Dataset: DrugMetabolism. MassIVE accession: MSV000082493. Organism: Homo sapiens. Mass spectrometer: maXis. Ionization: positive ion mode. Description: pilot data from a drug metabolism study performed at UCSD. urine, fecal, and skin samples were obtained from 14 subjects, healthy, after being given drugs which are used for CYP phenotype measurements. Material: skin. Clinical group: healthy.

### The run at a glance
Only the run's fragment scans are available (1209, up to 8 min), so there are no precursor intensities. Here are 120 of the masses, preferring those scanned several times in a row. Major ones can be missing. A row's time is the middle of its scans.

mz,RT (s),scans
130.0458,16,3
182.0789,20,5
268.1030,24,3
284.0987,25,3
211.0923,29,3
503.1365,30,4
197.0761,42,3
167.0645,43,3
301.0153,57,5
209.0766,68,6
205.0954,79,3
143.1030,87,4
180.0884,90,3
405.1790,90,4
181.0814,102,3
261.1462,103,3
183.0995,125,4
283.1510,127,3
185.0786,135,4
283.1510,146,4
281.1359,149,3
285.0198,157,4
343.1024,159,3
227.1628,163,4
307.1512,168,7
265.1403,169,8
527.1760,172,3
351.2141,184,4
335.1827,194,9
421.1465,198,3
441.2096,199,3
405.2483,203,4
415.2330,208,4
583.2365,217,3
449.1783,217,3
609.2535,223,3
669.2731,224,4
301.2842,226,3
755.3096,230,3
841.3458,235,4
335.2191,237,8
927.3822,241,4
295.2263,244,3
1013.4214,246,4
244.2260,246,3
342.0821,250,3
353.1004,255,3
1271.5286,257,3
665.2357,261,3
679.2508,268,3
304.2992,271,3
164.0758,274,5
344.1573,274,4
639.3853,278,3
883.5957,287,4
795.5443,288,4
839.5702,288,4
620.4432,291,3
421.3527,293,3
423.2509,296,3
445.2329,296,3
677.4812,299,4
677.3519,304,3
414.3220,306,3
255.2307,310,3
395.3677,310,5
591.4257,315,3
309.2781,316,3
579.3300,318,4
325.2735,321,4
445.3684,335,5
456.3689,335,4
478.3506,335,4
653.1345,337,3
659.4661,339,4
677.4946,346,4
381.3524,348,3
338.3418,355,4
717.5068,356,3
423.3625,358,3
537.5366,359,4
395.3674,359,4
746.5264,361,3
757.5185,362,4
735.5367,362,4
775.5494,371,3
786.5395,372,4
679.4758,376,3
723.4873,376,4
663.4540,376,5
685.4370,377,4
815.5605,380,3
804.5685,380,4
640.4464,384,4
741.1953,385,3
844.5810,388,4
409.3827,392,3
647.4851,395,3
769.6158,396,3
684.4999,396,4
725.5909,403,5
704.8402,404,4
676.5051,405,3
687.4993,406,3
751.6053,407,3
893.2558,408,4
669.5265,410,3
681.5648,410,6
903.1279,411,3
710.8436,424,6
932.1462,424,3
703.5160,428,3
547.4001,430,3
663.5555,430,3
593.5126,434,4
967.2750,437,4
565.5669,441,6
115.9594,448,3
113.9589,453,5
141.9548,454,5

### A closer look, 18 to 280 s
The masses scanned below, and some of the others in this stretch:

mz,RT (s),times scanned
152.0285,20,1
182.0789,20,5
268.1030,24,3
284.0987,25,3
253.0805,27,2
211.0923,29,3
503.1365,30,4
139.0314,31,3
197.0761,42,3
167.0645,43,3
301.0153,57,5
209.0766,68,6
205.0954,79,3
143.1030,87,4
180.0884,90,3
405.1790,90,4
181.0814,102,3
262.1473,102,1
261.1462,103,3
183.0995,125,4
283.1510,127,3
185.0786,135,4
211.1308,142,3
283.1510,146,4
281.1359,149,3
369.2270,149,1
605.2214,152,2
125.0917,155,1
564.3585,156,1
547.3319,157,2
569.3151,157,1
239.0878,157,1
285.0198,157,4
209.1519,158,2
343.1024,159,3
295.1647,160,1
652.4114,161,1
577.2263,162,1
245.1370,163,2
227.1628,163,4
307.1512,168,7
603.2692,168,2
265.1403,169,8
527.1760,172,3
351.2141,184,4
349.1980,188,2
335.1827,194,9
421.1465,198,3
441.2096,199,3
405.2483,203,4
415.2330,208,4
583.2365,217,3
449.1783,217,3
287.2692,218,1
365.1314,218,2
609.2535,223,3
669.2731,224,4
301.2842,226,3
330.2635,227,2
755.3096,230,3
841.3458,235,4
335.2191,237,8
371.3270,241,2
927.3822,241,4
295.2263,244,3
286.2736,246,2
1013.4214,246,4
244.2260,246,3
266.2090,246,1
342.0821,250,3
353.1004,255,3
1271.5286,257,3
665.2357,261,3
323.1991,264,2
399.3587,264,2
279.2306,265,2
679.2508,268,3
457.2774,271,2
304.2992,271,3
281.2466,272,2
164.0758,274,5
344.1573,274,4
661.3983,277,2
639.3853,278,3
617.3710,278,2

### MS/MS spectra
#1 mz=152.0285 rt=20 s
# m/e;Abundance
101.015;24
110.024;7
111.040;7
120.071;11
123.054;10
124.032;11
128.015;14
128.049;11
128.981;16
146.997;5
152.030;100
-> Neutral losses: CO to 124.032.

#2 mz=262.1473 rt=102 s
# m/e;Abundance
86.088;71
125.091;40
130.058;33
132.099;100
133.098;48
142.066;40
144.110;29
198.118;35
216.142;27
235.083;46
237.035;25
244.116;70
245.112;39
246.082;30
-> Ion formula probably C11H21N2O5+. What was isolated is the M+1 isotope of that ion.

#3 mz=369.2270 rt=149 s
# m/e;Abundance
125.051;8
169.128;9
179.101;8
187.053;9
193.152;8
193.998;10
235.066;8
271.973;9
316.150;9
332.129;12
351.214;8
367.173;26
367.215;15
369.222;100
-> Neutral losses: H2O to 351.214.

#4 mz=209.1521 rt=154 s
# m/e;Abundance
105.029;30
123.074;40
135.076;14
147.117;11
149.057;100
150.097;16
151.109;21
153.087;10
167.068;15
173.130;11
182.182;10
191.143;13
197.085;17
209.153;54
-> Ion formula probably C13H21O2+. This scan alone may not settle the call. Much of the strong signal is not assigned to this ion.

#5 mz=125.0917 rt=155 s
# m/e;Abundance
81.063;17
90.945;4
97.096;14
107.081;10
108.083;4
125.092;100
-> Neutral losses: H2O to 107.081, CO to 97.096.

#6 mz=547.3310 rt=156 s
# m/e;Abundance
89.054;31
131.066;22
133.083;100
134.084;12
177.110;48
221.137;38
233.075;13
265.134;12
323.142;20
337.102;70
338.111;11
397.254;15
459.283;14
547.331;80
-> Ion formula probably C24H51O13+. This scan alone may not settle the call. Much of the strong signal is not assigned to this ion.

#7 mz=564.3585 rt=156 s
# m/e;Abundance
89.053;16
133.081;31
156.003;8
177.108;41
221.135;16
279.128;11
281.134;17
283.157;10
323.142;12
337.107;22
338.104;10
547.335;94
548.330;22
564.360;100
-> Ion formula C24H54NO13+; adduct and structure open. Confidence 0.98. Class: Organooxygen compounds. This scan alone may not settle the call.
Annotated peaks:
m/z 221.135 C10H21O5+
m/z 547.335 C24H51O13+ (NH3 lost)
m/z 548.330 C23H50NO13+ (CH4 lost)
m/z 564.360 precursor

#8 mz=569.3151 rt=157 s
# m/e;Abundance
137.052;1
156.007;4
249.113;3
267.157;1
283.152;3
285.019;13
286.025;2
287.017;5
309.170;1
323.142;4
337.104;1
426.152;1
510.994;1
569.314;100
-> Likely dodecaethylene glycol, OCCOCCOCCOCCOCCOCCOCCOCCOCCOCCOCCOCCO (C24H50O13, [M+Na]+). This ion alone may not settle the call. Confidence 0.77.
Annotated peaks:
m/z 249.113 C14H17O4+
m/z 309.170 C17H25O5+
m/z 569.314 precursor

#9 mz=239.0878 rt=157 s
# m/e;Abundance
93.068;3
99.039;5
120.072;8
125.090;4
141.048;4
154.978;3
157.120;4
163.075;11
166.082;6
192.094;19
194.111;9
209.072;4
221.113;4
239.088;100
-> Unassigned.

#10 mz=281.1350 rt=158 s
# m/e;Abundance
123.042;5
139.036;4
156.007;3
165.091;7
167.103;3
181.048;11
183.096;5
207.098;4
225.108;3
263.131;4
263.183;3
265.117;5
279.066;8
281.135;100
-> Ion formula probably C15H21O5+. This scan alone may not settle the call.

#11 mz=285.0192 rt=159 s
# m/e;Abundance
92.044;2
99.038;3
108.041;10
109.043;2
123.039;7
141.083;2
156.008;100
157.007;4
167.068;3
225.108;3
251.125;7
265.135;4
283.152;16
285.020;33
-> Likely Sulfachloropyridazine, Nc1ccc(S(=O)(=O)Nc2ccc(Cl)nn2)cc1 (C10H9ClN4O2S, [M+H]+). Confidence 0.75.
Possible structures for C10H9ClN4O2S [M+H]+ (probability):
Sulfachloropyridazine, Nc1ccc(S(=O)(=O)Nc2ccc(Cl)nn2)cc1: 0.75
Sulfaclozine, Nc1ccc(S(=O)(=O)Nc2cncc(Cl)n2)cc1: 0.15
something else: 0.10

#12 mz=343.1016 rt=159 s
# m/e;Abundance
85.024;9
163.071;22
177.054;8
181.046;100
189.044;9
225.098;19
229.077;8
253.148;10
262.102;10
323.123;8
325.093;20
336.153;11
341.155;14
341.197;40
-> Ion formula C15H19O9+; adduct and structure open. This scan alone may not settle the call. Much of the strong signal is not assigned to this ion.

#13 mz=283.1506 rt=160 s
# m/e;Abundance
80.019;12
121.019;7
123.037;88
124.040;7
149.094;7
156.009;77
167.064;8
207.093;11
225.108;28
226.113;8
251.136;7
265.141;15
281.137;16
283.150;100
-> Ion formula probably C15H23O5+. This scan alone may not settle the call. Much of the strong signal is not assigned to this ion.

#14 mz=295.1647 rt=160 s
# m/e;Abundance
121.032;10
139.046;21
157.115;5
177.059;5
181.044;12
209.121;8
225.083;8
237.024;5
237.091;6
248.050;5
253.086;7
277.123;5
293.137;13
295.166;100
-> Ion formula probably C15H23N2O4+. This scan alone may not settle the call.

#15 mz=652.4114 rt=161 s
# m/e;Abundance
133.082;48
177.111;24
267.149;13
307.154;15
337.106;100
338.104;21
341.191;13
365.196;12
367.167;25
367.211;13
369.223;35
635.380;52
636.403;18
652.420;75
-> Neutral losses: NH3 to 635.380.

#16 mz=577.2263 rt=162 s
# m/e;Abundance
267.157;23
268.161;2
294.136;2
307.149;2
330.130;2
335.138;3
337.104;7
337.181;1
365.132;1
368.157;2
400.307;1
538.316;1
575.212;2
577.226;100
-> C27H38NaO12+; most likely C27H38O12 as [M+Na]+. No structure assigned. This ion alone may not settle the call. Confidence 0.82.
Annotated peaks:
m/z 337.104 C18H18NaO5+
m/z 365.132 C20H22NaO5+
m/z 577.226 precursor

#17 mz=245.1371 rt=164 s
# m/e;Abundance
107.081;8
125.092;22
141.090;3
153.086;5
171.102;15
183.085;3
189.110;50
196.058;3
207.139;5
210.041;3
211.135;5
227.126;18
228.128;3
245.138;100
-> Ion formula probably C12H21O5+. This scan alone may not settle the call. Confidence 0.81.
Annotated peaks:
m/z 141.090 C8H13O2+
m/z 171.102 C9H15O3+ (C3H6O2 lost)
m/z 189.110 C9H17O4+ (C3H4O lost)
m/z 227.126 C12H19O4+ (H2O lost)
m/z 245.138 precursor

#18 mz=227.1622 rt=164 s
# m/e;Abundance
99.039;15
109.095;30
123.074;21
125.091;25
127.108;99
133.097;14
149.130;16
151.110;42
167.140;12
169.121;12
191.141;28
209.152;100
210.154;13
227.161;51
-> Ion formula C13H23O3+; adduct and structure open. This scan alone may not settle the call.

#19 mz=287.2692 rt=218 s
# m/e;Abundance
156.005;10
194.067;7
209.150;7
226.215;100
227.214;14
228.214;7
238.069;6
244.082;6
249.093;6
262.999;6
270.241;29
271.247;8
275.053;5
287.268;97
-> Neutral losses: NH3 to 270.241. Formula candidates: C16H35N2O2+ 0.60. The first would be C16H34N2O2 as [M+H]+. Under C16H35N2O2+: fragment formulas: 270.241 C16H32NO2+, 226.215 C14H28NO+.

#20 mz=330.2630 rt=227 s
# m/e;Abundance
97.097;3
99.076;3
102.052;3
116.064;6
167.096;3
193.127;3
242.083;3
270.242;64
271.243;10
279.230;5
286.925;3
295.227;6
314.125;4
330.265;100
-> C18H36NO4+; most likely C18H35NO4 as [M+H]+. No structure assigned. Confidence 0.83.
Annotated peaks:
m/z 270.242 C16H32NO2+ (C2H4O2 lost)
m/z 295.227 C18H31O3+ (H2O + NH3 lost)
m/z 330.265 precursor
Possible structures for C18H35NO4 [M+H]+ (probability):
3-[2-carboxyethyl(dodecyl)amino]propanoic acid, CCCCCCCCCCCCN(CCC(=O)O)CCC(=O)O: 0.47
something else: 0.53

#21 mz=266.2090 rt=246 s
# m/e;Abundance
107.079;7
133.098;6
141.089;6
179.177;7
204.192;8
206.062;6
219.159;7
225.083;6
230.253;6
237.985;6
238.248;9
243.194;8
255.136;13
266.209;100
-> Ion formula probably C14H29NNaO2+. This ion alone may not settle the call.

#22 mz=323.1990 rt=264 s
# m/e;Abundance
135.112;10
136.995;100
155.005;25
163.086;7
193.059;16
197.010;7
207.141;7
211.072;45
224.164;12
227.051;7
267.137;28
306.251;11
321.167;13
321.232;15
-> Ion formula probably C15H32O5P+. This scan alone may not settle the call.

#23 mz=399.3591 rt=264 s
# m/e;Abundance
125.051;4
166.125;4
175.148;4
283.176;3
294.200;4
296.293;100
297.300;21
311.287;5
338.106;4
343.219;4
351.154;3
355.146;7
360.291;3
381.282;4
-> Ion formula probably C23H47N2O3+. Confidence 0.69.
Annotated peaks:
m/z 296.293 C19H38NO+
Possible structures for C23H46N2O3 [M+H]+ (probability):
pendecamaine, CCCCCCCCCCCCCCCC(=O)NCCC[N+](C)(C)CC(=O)[O-]: 0.47
something else: 0.53

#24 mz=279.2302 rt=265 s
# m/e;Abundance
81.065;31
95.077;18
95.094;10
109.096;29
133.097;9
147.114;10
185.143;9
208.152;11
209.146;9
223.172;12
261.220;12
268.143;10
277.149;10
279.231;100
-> Ion formula C18H31O2+; adduct and structure open. This scan alone may not settle the call.

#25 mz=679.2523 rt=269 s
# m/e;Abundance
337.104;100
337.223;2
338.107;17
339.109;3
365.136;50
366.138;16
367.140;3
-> Formula candidates: C40H39O10+ 0.21.

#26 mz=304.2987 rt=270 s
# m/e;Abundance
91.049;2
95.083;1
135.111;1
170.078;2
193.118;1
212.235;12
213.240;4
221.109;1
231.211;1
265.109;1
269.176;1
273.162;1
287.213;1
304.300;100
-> Ion formula probably C21H38N+. Confidence 0.76.
Annotated peaks:
m/z 212.235 C14H30N+ (C7H8 lost)
m/z 231.211 C17H27+ (C4H11N lost)
m/z 304.300 precursor

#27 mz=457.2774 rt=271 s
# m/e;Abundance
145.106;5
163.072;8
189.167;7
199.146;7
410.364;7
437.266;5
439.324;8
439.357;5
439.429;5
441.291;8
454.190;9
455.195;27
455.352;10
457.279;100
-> Ion formula C22H42NaO8+; adduct and structure open. This ion alone may not settle the call.

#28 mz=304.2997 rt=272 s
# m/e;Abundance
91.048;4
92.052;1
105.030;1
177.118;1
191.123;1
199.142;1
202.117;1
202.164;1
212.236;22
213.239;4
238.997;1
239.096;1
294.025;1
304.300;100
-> Ion formula C21H38N+; adduct and structure open. This scan alone may not settle the call. Confidence 0.98.
Annotated peaks:
m/z 212.236 C14H30N+ (C7H8 lost)
m/z 304.300 precursor

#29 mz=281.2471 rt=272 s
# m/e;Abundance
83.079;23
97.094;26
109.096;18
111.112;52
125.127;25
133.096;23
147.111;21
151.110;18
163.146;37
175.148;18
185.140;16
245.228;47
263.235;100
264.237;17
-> Ion formula C18H33O2+; adduct and structure open. Much of the strong signal is not assigned to this ion.

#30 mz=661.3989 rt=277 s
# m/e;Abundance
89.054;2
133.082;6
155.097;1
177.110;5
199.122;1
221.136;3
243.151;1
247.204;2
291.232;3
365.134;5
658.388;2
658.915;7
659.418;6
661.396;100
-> Ion formula probably C30H61O15+.

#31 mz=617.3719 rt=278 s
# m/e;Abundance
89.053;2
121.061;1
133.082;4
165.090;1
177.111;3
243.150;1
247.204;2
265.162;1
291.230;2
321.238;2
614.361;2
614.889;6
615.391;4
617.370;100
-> Ion formula probably C28H57O14+. This scan alone may not settle the call.

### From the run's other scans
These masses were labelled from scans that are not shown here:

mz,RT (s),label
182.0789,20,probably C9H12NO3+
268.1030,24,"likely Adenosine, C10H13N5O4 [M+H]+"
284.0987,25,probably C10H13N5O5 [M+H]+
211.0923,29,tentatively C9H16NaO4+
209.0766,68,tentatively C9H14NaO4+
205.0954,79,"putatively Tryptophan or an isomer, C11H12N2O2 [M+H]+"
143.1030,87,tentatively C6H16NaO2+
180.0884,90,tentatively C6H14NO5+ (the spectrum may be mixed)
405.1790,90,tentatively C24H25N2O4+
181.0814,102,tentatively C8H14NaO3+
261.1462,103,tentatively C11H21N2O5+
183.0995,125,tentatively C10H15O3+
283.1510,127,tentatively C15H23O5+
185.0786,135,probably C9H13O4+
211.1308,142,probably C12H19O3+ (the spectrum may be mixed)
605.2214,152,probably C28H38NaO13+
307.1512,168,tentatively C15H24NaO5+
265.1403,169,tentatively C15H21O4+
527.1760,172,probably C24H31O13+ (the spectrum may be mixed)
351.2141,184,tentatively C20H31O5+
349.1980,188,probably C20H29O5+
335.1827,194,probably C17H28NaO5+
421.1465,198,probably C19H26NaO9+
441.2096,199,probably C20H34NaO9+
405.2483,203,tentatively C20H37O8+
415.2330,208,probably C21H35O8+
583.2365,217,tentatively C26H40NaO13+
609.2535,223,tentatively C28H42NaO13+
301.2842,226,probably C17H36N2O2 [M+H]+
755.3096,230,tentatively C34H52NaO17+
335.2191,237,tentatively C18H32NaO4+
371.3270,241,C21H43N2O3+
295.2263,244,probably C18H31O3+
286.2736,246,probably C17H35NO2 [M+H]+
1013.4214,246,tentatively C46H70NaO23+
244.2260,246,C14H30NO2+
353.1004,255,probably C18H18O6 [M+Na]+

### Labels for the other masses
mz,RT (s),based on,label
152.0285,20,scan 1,not assigned
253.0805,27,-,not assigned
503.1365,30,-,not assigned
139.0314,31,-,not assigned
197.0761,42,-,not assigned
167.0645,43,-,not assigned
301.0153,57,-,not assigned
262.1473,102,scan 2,perhaps an isotope peak of C11H21N2O5+
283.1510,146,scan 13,tentatively C15H23O5+ (the spectrum may be mixed)
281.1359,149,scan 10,tentatively C15H21O5+
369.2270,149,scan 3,not assigned
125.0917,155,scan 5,not assigned
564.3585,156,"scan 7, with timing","probably [M+NH4]+ of the molecule that gives 569.3151 (likely dodecaethylene glycol), usually a lab contaminant"
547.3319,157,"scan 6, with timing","probably [M+H]+ of the molecule that gives 569.3151 (likely dodecaethylene glycol), usually a lab contaminant"
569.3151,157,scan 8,"likely dodecaethylene glycol, C24H50O13 [M+Na]+, usually a lab contaminant"
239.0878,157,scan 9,not assigned
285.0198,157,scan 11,"likely Sulfachloropyridazine, C10H9ClN4O2S [M+H]+, often an added standard"
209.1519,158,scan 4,tentatively C13H21O2+ (the spectrum may be mixed)
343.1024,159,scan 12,probably C15H19O9+ (the spectrum may be mixed)
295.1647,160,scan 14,tentatively C15H23N2O4+
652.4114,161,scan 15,not assigned
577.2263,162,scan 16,probably C27H38O12 [M+Na]+
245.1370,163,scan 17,tentatively C12H21O5+
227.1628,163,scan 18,probably C13H23O3+
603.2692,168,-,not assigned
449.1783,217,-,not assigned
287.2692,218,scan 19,not assigned
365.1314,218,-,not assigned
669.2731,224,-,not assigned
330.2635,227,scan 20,probably C18H35NO4 [M+H]+
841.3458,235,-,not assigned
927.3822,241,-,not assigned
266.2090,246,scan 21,tentatively C14H29NNaO2+
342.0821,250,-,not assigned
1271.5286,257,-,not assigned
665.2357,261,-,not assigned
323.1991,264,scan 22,tentatively C15H32O5P+
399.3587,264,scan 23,tentatively C23H47N2O3+
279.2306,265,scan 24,probably C18H31O2+
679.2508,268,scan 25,not assigned
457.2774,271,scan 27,probably C22H42NaO8+
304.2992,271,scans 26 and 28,tentatively C21H38N+
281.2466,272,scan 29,probably C18H33O2+ (the spectrum may be mixed)
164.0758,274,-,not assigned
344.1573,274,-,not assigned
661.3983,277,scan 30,"tentatively C30H61O15+, in a PEG-type series, so probably a contaminant"
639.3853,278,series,"probably a PEG-type polymer or detergent, in a series with steps of C2H4O"
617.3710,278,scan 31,"tentatively C28H57O14+, in a PEG-type series, so probably a contaminant"

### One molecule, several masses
- At 157 s, 3 masses probably come from one molecule, likely dodecaethylene glycol (C24H50O13), usually a lab contaminant: 569.3151 [M+Na]+, 547.3319 [M+H]+ and 564.3585 [M+NH4]+.